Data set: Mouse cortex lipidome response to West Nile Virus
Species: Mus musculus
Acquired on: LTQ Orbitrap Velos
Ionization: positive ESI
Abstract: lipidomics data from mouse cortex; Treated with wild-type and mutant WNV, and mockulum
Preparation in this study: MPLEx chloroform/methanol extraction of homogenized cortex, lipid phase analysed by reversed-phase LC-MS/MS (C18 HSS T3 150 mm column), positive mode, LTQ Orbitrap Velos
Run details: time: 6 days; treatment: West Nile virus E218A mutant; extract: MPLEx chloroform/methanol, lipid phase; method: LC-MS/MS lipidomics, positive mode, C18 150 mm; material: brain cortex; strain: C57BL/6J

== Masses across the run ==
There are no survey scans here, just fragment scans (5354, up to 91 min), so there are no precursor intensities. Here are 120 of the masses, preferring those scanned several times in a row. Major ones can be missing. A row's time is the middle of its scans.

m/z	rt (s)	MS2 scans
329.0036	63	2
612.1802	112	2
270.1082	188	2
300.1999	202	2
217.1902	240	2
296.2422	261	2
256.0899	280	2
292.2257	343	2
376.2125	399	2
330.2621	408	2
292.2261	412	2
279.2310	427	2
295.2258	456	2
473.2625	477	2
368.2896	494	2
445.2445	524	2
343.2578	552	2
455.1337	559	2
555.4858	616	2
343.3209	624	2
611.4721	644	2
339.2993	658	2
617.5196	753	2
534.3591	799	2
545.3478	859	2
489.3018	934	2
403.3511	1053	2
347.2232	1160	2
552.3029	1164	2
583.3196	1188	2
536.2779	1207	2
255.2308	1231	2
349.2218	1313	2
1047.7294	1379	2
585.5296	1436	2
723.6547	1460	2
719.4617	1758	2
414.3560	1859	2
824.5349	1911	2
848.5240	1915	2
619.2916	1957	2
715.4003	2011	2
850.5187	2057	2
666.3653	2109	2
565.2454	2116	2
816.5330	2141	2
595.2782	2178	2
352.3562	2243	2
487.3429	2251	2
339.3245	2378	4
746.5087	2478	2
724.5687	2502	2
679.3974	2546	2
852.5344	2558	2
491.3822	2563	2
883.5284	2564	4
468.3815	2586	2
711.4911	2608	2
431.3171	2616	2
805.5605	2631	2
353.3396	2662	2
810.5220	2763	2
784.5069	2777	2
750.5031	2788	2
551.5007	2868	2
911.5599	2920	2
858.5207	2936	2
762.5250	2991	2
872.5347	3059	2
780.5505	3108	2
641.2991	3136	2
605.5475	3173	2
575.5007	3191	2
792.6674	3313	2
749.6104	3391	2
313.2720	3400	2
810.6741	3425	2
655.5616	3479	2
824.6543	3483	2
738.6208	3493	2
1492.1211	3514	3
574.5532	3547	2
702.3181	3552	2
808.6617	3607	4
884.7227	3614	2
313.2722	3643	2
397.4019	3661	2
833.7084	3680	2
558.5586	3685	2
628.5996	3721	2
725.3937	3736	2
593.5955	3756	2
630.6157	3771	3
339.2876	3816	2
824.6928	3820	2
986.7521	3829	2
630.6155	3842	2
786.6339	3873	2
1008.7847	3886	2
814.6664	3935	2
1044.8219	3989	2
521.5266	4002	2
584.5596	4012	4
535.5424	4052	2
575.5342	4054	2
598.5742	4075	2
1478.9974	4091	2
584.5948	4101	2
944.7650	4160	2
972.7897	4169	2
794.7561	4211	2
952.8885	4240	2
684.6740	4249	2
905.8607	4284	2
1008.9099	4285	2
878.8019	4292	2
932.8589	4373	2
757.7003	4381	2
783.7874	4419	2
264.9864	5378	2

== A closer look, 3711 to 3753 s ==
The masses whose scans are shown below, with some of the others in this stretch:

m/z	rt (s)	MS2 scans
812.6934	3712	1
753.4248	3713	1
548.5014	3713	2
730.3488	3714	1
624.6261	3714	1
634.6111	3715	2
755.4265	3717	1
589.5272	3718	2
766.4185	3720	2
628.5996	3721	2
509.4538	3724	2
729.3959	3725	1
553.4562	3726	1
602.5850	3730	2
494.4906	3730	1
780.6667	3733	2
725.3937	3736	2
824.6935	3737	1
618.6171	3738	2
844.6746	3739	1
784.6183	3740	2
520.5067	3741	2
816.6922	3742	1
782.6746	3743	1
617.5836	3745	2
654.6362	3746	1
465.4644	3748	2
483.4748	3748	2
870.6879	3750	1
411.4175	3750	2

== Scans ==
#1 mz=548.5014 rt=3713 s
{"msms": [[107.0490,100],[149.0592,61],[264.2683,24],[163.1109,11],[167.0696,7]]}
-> Peaks explained: 264.2683 C18H34N+, 149.0592 C9H9O2+, 107.0490 C7H7O+. Ion formula probably C35H66NO3+. Estimated probability 0.76.

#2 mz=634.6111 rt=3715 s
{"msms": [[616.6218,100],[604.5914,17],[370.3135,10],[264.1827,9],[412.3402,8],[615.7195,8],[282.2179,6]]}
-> Ion formula C41H80NO3+; adduct and structure open. A better scan would help confirm this.

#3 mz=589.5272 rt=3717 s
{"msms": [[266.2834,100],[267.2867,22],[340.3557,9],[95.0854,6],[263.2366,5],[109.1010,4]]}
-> Ion formula probably C37H69N2O3+. Another ion of the same compound would help confirm this. Estimated probability 0.72.

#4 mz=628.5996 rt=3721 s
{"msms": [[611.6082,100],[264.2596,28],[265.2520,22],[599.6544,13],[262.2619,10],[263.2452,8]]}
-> Ion formula C42H78NO2+; adduct and structure open. A better scan would help confirm this. Much of the strong signal is not assigned to this ion.

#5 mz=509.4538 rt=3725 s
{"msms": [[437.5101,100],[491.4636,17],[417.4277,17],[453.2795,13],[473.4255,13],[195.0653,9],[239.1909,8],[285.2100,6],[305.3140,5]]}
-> Ion formula probably C32H61O4+. A better scan would help confirm this. Much of the strong signal is not assigned to this ion.

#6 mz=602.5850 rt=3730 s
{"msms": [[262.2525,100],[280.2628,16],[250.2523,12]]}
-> Fragments: 280.2628 C18H34NO+, 262.2525 C18H32N+, 250.2523 C17H32N+. A weak lead: Cer 40:2;O2, C40H77NO3, [M+H-H2O]+. Estimated probability 0.67.

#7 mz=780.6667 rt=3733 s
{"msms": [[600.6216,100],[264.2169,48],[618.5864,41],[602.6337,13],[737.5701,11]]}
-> C47H90NO7+; most likely C47H91NO8 as [M+H-H2O]+. No structure assigned. A better scan would help confirm this. Estimated probability 0.90.

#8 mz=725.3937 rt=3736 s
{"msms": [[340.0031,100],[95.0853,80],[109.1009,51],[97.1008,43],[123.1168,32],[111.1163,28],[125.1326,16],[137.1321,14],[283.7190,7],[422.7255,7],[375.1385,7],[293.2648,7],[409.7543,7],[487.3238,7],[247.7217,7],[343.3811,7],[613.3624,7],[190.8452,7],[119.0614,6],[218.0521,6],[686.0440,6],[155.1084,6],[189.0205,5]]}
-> Low-mass fragments fit 123.1168 C9H15+, 111.1163 C8H15+, 109.1009 C8H13+, 97.1008 C7H13+, 95.0853 C7H11+.

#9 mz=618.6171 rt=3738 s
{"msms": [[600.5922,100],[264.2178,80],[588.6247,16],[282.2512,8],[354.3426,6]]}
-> Ion formula probably C41H80NO2+. A better scan would help confirm this. Much of the strong signal is not assigned to this ion.

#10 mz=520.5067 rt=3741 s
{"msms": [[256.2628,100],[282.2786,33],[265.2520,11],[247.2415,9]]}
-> Fragments: 282.2786 C18H36NO+, 256.2628 C16H34NO+. [M+H]+ of C34H65NO2; a weak lead is N-hexadecanoyloctadec-9-enamide, CCCCCCCCC=CCCCCCCCC(=O)NC(=O)CCCCCCCCCCCCCCC or something close to it. Estimated probability 0.61. Class: Fatty Acyls.

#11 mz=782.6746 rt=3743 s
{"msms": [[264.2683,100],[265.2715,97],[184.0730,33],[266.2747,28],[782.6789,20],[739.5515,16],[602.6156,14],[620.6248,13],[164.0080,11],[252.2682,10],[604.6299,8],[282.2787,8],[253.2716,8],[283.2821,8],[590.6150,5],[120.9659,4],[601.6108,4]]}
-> Neutral losses: C6H10O5 to 620.6248, C6H12O6 to 602.6156.

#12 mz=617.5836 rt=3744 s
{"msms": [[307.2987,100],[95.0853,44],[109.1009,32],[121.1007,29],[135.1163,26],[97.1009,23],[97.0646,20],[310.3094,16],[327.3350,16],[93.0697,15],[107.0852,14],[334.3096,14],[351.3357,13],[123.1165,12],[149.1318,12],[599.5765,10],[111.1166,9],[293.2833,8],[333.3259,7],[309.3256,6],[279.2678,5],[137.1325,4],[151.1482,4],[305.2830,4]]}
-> Peaks explained: 307.2987 C21H39O+, 109.1009 C8H13+, 95.0853 C7H11+. Formula C41H76O3 ([M+H]+), rings plus double bonds: 4. No structure assigned.

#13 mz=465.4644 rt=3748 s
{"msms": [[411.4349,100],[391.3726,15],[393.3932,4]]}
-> Ion formula probably C31H61O2+. Another ion of the same compound would help confirm this.

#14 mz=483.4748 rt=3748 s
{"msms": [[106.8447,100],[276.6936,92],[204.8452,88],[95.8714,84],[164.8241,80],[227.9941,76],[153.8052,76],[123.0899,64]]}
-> Ion formula probably C31H63O3+. A better scan would help confirm this.

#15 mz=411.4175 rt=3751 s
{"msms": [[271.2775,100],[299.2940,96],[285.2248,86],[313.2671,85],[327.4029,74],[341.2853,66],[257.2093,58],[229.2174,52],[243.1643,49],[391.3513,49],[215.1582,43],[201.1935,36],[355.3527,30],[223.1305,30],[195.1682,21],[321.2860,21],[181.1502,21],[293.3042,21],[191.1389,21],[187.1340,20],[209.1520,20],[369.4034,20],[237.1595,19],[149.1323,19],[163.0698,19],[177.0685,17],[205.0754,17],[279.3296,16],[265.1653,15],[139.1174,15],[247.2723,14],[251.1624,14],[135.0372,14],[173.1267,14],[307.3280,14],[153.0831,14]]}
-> Ion formula probably C27H55O2+. A better scan would help confirm this. Much of the strong signal is not assigned to this ion.

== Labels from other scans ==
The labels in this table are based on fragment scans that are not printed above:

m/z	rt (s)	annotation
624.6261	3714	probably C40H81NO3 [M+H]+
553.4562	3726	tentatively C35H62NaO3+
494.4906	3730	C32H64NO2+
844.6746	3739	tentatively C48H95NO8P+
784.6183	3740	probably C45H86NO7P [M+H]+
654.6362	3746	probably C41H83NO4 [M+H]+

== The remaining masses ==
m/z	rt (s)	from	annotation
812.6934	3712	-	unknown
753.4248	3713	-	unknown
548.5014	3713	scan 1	tentatively C35H66NO3+
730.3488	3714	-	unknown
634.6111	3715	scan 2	probably C41H80NO3+
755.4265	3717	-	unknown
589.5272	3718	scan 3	tentatively C37H69N2O3+
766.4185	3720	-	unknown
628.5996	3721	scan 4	probably C42H78NO2+ (the spectrum may be mixed)
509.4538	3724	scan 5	tentatively C32H61O4+ (the spectrum may be mixed)
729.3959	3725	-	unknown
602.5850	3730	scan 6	tentatively Cer 40:2;O2, C40H77NO3 [M+H-H2O]+
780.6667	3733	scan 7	probably C47H91NO8 [M+H-H2O]+
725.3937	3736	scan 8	unknown
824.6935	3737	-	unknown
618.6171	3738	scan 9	tentatively C41H80NO2+ (the spectrum may be mixed)
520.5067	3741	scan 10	tentatively N-hexadecanoyloctadec-9-enamide or an isomer, C34H65NO2 [M+H]+, usually a lab contaminant
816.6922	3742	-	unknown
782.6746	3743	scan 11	unknown
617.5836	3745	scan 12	probably C41H76O3 [M+H]+
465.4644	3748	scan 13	tentatively C31H61O2+
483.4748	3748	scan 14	tentatively C31H63O3+
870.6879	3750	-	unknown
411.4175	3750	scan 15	tentatively C27H55O2+ (the spectrum may be mixed)